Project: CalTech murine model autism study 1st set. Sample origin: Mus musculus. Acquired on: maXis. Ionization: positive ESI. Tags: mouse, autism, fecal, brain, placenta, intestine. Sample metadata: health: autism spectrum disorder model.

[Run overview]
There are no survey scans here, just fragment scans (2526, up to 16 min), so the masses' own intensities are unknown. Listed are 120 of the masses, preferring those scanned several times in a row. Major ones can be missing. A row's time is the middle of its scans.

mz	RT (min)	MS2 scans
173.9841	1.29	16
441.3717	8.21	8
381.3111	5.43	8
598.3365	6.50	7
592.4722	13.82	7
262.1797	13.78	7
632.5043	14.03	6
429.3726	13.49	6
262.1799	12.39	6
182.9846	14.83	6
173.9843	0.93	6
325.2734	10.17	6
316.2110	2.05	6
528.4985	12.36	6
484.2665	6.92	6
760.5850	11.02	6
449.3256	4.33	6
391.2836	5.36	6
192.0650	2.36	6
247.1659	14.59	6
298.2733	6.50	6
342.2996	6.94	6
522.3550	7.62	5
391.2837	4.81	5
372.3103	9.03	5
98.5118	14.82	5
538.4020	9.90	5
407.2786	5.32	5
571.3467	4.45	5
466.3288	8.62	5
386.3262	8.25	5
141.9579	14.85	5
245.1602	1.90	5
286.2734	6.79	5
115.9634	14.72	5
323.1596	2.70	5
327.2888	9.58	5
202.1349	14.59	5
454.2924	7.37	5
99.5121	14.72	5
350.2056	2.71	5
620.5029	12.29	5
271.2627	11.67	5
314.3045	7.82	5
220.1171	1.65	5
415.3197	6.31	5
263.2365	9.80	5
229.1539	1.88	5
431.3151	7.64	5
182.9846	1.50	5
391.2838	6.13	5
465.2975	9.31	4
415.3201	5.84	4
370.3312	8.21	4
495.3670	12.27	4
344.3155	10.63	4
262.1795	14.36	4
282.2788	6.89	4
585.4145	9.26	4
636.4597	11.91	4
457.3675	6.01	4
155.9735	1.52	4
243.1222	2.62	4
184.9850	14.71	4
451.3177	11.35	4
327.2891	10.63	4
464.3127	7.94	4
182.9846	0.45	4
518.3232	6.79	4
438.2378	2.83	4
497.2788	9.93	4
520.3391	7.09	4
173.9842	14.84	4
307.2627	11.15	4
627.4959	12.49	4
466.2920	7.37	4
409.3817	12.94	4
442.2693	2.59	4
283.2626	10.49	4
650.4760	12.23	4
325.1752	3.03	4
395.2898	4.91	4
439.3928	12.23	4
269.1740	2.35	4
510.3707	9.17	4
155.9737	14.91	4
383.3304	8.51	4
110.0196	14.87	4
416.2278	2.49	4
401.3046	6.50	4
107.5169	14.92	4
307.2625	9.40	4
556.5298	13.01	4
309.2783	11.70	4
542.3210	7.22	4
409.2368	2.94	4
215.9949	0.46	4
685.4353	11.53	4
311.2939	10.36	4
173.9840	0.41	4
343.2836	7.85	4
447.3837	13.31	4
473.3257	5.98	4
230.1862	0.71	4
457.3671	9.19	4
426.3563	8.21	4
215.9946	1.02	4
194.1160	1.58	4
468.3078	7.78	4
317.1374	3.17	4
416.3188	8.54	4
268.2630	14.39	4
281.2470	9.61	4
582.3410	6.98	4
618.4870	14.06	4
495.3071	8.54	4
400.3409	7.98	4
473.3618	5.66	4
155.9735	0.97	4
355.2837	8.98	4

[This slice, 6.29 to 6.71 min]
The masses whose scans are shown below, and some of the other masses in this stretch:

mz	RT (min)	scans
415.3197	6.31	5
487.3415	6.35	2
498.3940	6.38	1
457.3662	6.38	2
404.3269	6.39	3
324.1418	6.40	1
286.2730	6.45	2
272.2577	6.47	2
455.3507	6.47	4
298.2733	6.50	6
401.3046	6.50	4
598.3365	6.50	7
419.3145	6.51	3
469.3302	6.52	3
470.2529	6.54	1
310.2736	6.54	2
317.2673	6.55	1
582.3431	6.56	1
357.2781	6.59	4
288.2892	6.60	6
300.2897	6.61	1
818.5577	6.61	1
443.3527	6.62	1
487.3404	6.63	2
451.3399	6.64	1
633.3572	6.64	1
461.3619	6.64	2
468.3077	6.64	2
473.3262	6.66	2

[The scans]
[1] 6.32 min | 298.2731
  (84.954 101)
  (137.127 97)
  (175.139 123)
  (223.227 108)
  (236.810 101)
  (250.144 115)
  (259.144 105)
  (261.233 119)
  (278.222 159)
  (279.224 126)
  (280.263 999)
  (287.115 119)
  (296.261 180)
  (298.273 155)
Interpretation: C18H36NO2+; most likely C18H35NO2 as [M+H]+. No structure assigned.

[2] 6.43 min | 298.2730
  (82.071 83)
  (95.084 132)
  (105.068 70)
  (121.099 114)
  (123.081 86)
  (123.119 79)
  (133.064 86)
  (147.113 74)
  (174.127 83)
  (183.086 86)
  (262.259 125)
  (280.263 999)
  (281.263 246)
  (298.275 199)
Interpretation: Composition C18H36NO2+; not identified further.
Peaks: 123.081 C8H11O+; 280.263 C18H34NO+ loss of H2O; 298.275 C18H36NO2+ (precursor)
Possible structures for C18H35NO2 [M+H]+ (probability): Cassine, CC(=O)CCCCCCCCCCC1CCC(O)C(C)N1, p=0.14; other, p=0.86

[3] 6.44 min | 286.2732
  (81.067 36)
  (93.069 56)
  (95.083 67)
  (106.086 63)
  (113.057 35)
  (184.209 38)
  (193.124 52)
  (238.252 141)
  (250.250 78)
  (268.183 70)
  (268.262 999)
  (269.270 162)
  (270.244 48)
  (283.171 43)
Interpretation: C17H36NO2+; most likely C17H35NO2 as [M+H]+. No structure assigned. This scan alone may not settle the call.
Peaks: 93.069 C7H9+; 106.086 C4H12NO2+ loss of C13H24; 238.252 C16H32N+ loss of CH4O2; 268.262 C17H34NO+ loss of H2O

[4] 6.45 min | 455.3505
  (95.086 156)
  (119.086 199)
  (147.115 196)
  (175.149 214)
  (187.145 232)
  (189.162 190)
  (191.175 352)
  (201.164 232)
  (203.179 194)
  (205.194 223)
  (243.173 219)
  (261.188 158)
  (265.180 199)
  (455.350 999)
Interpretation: C30H47O3+; most likely C30H46O3 as [M+H]+. No structure assigned.

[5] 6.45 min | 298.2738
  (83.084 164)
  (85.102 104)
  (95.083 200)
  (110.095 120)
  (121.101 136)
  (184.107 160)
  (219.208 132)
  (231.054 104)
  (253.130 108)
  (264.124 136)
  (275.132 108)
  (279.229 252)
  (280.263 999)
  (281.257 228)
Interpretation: Composition C18H36NO2+; not identified further. Some main peaks are unassigned, so the spectrum may be mixed.

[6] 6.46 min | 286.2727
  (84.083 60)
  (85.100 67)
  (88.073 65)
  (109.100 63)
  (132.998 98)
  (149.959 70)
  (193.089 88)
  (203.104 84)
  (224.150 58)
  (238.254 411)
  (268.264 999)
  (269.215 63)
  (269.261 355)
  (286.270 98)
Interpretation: C17H36NO2+; most likely C17H35NO2 as [M+H]+. No structure assigned.
Peaks: 85.100 C6H13+; 268.264 C17H34NO+ loss of H2O

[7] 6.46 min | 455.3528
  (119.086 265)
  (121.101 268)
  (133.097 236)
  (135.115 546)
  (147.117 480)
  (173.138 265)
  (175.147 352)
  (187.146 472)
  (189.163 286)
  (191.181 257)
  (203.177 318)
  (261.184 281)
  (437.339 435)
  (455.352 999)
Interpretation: Composition C30H47O3+; not identified further.

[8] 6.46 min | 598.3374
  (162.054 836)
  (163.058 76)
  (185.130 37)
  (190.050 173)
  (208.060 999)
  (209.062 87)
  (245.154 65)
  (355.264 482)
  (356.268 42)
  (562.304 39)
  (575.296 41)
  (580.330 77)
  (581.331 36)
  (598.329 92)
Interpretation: No formula scored well. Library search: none.

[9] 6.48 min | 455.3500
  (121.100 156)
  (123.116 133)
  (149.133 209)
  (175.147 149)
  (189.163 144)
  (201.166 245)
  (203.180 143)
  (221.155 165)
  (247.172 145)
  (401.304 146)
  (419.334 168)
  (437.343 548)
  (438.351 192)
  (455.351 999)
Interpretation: Composition C30H47O3+; not identified further.

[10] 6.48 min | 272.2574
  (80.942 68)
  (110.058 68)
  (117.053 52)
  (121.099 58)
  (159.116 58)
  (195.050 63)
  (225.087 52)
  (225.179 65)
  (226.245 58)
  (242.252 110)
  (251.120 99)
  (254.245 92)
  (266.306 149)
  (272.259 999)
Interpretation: Ion formula probably C16H34NO2+.

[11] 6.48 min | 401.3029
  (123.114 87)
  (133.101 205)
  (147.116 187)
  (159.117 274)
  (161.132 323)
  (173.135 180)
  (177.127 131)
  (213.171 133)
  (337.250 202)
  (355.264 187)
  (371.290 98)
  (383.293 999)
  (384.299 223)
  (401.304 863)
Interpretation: Ion formula probably C26H41O3+.
Peaks: 133.101 C10H13+; 147.116 C11H15+; 159.117 C12H15+; 161.132 C12H17+; 177.127 C12H17O+; 355.264 C24H35O2+ loss of C2H6O; 383.293 C26H39O2+ loss of H2O; 401.304 C26H41O3+ (precursor)
Possible structures for C26H42O4 [M+H-H2O]+ (probability): CC=C1C(O)C2C(CCC3(C)C(C(C)CCC(=O)O)CCC23)C2(C)CCC(O)CC12, p=0.14; other, p=0.86

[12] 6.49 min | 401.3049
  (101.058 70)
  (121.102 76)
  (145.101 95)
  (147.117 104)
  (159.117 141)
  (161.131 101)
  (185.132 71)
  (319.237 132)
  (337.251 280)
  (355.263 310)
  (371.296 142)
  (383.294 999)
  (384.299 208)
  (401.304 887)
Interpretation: Tentatively CCOC(=O)CCC(C)C1CCC2C3C(O)C(O)C4CC(O)CCC4(C)C3CCC12C or a related isomer (C26H44O5, [M+H-2H2O]+). Likely class: Steroids and steroid derivatives.
Peaks: 101.058 C5H9O2+; 145.101 C11H13+; 147.117 C11H15+; 159.117 C12H15+; 185.132 C14H17+; 337.251 C24H33O+; 355.263 C24H35O2+ loss of C2H6O; 383.294 C26H39O2+ loss of H2O; 401.304 C26H41O3+ (precursor)
Possible structures for C26H44O5 [M+H-2H2O]+ (probability): CCOC(=O)CCC(C)C1CCC2C3C(O)C(O)C4CC(O)CCC4(C)C3CCC12C, p=0.40; other, p=0.60

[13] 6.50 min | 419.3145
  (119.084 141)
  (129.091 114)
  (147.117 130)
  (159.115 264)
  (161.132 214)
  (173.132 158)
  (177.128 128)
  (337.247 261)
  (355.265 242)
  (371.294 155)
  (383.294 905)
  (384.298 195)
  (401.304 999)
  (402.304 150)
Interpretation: Comes out with scan 12, and together they fit one molecule, C26H44O5, as [M+H-2H2O]+ there and [M+H-H2O]+ here. So this ion is probably C26H43O4+.
Peaks: 129.091 C7H13O2+; 147.117 C11H15+; 161.132 C12H17+; 173.132 C13H17+; 177.128 C12H17O+; 383.294 C26H39O2+ loss of 2 H2O; 401.304 C26H41O3+ loss of H2O

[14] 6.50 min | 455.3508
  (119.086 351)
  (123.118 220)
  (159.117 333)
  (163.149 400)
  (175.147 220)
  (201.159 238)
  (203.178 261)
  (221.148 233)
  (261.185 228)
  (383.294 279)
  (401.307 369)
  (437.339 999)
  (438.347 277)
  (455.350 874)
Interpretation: Composition C30H47O3+; not identified further.

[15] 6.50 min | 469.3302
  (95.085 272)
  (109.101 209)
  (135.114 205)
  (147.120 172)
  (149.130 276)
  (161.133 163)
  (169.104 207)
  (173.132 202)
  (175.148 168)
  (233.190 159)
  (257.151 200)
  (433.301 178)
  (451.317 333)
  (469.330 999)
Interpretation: Ion formula probably C30H45O4+.

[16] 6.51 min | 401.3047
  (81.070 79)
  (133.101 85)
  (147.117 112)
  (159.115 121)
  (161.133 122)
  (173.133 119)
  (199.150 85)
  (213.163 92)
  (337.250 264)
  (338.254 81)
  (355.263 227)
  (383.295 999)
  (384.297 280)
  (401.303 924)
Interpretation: Tentatively CCOC(=O)CCC(C)C1CCC2C3C(O)C(O)C4CC(O)CCC4(C)C3CCC12C or a related isomer (C26H44O5, [M+H-2H2O]+). Likely class: Steroids and steroid derivatives.
Peaks: 81.070 C6H9+; 133.101 C10H13+; 147.117 C11H15+; 161.133 C12H17+; 213.163 C16H21+ loss of C10H20O3; 337.250 C24H33O+; 355.263 C24H35O2+ loss of C2H6O; 383.295 C26H39O2+ loss of H2O; 401.303 C26H41O3+ (precursor)
Possible structures for C26H44O5 [M+H-2H2O]+ (probability): CCOC(=O)CCC(C)C1CCC2C3C(O)C(O)C4CC(O)CCC4(C)C3CCC12C, p=0.40; other, p=0.60

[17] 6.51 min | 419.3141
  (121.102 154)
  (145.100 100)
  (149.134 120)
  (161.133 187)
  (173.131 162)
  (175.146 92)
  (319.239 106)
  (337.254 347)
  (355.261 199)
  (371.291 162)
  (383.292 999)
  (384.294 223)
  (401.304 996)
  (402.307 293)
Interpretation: Appears at about the same time as scan 12, and the two masses fit one molecule, C26H44O5, as [M+H-2H2O]+ there and [M+H-H2O]+ here. That would make the ion C26H43O4+.
Peaks: 121.102 C9H13+; 161.133 C12H17+; 173.131 C13H17+; 337.254 C24H33O+; 355.261 C24H35O2+; 383.292 C26H39O2+ loss of 2 H2O; 401.304 C26H41O3+ loss of H2O

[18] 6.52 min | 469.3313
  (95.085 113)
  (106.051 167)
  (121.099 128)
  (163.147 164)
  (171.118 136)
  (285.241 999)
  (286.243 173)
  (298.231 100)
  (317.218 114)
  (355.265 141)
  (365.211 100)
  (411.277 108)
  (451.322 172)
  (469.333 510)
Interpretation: Ion formula probably C30H45O4+.
Peaks: 95.085 C7H11+; 163.147 C12H19+; 285.241 C17H33O3+ loss of C13H12O; 469.333 C30H45O4+ (precursor)

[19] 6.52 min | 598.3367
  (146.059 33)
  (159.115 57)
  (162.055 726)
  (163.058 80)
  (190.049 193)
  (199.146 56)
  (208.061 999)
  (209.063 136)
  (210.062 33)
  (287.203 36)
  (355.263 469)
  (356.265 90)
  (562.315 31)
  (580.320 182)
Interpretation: No formula scored well. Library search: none. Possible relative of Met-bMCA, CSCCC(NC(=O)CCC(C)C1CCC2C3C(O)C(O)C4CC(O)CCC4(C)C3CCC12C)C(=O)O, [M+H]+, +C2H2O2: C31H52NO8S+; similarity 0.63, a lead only.

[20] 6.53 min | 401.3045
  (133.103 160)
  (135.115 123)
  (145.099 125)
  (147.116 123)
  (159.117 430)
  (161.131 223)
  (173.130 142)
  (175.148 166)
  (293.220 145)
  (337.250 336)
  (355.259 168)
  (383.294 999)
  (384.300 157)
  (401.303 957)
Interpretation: Tentatively CCOC(=O)CCC(C)C1CCC2C3C(O)C(O)C4CC(O)CCC4(C)C3CCC12C or a related isomer (C26H44O5, [M+H-2H2O]+). Likely class: Steroids and steroid derivatives.
Peaks: 147.116 C11H15+; 159.117 C12H15+; 161.131 C12H17+; 175.148 C13H19+; 337.250 C24H33O+; 383.294 C26H39O2+ loss of H2O; 401.303 C26H41O3+ (precursor)
Possible structures for C26H44O5 [M+H-2H2O]+ (probability): CCOC(=O)CCC(C)C1CCC2C3C(O)C(O)C4CC(O)CCC4(C)C3CCC12C, p=0.40; other, p=0.60

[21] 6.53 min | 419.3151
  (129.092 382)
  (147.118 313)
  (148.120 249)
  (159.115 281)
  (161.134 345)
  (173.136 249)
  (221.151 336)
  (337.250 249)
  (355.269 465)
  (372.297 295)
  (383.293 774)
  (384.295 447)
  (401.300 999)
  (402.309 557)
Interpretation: Elutes with scan 12, and together they fit one molecule, C26H44O5, as [M+H-2H2O]+ there and [M+H-H2O]+ here. So this ion is probably C26H43O4+.

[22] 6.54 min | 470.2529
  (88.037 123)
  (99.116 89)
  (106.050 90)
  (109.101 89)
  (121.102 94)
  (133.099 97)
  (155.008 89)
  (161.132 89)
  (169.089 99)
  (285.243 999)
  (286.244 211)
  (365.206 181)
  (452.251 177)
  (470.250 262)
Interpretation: Ion formula probably C20H41NO9P+.
Peaks: 99.116 C7H15+; 106.050 C3H8NO3+; 109.101 C8H13+; 121.102 C9H13+; 161.132 C12H17+; 285.243 C17H33O3+ loss of C3H8NO6P; 365.206 C17H34O6P+ loss of C3H7NO3; 470.250 C20H41NO9P+ (precursor)

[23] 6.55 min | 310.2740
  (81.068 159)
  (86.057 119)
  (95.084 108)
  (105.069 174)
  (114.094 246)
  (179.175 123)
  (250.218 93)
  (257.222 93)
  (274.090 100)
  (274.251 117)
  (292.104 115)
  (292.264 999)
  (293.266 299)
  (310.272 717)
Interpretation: Composition C19H36NO2+; not identified further.
Peaks: 105.069 C8H9+; 274.251 C19H32N+ loss of 2 H2O; 292.264 C19H34NO+ loss of H2O; 310.272 C19H36NO2+ (precursor)

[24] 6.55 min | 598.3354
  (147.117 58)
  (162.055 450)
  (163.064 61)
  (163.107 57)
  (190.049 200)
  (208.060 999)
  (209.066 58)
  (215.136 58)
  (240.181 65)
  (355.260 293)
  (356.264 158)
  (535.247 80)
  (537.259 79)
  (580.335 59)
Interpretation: Fragments with one fitting formula: 163.107 C6H15N2O3+, 147.117 C11H15+. No formula scored well. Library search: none.

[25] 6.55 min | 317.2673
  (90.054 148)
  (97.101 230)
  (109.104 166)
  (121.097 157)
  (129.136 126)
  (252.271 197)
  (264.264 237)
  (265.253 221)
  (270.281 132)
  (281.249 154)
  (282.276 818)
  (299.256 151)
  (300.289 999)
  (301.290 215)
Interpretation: Ion formula probably C18H37O4+. Some main peaks are unassigned, so the spectrum may be mixed.

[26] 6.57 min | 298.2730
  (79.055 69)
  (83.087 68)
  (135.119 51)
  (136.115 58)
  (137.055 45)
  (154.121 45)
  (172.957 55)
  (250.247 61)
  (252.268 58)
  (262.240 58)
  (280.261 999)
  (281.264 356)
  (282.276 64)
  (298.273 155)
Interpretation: Ion formula probably C18H36NO2+.

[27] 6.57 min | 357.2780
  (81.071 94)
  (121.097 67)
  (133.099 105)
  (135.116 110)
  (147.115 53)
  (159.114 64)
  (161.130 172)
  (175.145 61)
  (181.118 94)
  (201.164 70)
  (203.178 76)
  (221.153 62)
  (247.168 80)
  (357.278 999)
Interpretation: Composition C24H37O2+; not identified further.

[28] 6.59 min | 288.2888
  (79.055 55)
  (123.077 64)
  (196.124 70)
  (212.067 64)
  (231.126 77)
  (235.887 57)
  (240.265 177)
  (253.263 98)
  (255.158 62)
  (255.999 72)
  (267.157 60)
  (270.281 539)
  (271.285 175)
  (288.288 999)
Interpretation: Ion formula probably C17H38NO2+.

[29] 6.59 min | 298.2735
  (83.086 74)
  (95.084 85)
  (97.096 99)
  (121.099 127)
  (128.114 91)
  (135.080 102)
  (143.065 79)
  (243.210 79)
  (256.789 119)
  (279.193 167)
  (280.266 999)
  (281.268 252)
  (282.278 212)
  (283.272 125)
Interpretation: Composition C18H36NO2+; not identified further.

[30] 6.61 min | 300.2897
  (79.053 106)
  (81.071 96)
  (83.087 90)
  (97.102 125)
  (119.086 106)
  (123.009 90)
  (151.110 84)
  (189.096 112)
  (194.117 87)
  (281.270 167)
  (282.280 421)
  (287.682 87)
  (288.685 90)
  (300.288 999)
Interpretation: Composition C18H38NO2+; not identified further.

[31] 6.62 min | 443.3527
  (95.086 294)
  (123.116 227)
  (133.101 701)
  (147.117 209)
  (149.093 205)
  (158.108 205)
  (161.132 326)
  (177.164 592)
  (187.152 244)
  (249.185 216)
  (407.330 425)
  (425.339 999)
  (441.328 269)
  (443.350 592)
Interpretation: Composition C29H47O3+; not identified further.
Peaks: 95.086 C7H11+; 123.116 C9H15+; 133.101 C10H13+; 147.117 C11H15+; 161.132 C12H17+; 177.164 C13H21+; 249.185 C16H25O2+ loss of C13H22O; 407.330 C29H43O+ loss of 2 H2O; 425.339 C29H45O2+ loss of H2O; 443.350 C29H47O3+ (precursor)

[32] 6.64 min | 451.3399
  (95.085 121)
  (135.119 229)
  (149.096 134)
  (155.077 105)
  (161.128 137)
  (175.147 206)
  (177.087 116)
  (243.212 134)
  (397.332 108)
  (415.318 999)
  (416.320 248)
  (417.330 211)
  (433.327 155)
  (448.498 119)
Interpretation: Ion formula probably C27H47O5+.

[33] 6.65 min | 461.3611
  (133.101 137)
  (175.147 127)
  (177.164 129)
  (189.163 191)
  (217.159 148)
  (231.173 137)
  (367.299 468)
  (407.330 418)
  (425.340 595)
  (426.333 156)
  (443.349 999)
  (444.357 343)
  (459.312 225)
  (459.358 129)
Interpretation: Composition C29H49O4+; not identified further.
Peaks: 133.101 C10H13+; 175.147 C13H19+; 177.164 C13H21+; 189.163 C14H21+; 217.159 C15H21O+; 231.173 C16H23O+; 367.299 C26H39O+; 407.330 C29H43O+ loss of 3 H2O; 425.340 C29H45O2+ loss of 2 H2O; 443.349 C29H47O3+ loss of H2O; 444.357 C29H48O3+•

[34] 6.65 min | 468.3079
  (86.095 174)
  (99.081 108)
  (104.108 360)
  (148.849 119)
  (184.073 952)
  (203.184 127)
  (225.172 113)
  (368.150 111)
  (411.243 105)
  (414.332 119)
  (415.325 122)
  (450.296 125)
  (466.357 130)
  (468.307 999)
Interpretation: LPC 14:0, C22H46NO7P, [M+H]+; lysophosphatidylcholine by its class-specific fragments. The spectrum gives chain length, not branching or attachment site.
Peaks: 99.081 C6H11O+; 104.108 C5H14NO+; 184.073 C5H15NO4P+; 450.296 C22H45NO6P+ loss of H2O; 468.307 C22H47NO7P+ (precursor)

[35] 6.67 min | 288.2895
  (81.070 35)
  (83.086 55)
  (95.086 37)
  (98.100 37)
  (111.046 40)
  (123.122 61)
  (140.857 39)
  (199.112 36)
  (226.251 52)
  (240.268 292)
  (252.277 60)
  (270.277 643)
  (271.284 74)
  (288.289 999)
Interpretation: C17H38NO2+; most likely C17H37NO2 as [M+H]+. No structure assigned.
Peaks: 81.070 C6H9+; 83.086 C6H11+; 95.086 C7H11+; 226.251 C15H32N+ loss of C2H6O2; 240.268 C16H34N+ loss of CH4O2; 270.277 C17H36NO+ loss of H2O; 288.289 C17H38NO2+ (precursor)

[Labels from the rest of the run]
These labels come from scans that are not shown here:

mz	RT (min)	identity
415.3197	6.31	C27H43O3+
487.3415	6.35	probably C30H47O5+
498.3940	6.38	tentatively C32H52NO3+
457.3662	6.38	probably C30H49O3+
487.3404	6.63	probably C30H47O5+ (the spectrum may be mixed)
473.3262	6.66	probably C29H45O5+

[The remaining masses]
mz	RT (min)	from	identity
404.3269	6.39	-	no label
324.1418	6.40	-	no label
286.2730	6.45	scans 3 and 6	probably C17H35NO2 [M+H]+
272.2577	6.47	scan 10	tentatively C16H34NO2+
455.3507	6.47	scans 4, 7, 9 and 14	probably C30H46O3 [M+H]+
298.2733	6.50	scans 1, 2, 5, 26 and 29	probably C18H35NO2 [M+H]+
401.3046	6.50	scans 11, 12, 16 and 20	tentatively CCOC(=O)CCC(C)C1CCC2C3C(O)C(O)C4CC(O)CCC4(C)C3CCC12C or an isomer, C26H44O5 [M+H-2H2O]+
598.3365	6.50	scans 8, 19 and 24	no label
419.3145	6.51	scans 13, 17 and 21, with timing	probably [M+H-H2O]+ of the molecule that gives 401.3046 (C26H44O5)
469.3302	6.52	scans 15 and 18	tentatively C30H45O4+
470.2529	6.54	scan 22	tentatively C20H41NO9P+
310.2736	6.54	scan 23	C19H36NO2+
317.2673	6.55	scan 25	tentatively C18H37O4+ (the spectrum may be mixed)
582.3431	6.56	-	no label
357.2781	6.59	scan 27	probably C24H37O2+
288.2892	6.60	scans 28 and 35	probably C17H37NO2 [M+H]+
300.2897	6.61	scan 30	probably C18H38NO2+
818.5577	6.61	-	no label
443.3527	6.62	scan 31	C29H47O3+
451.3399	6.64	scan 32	tentatively C27H47O5+
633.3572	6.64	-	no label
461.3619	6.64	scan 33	C29H49O4+
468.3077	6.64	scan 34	LPC 14:0, C22H46NO7P [M+H]+

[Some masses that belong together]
- At 6.50 min, 2 masses probably come from one molecule, tentatively CCOC(=O)CCC(C)C1CCC2C3C(O)C(O)C4CC(O)CCC4(C)C3CCC12C or an isomer (C26H44O5): 401.3046 [M+H-2H2O]+ and 419.3145 [M+H-H2O]+.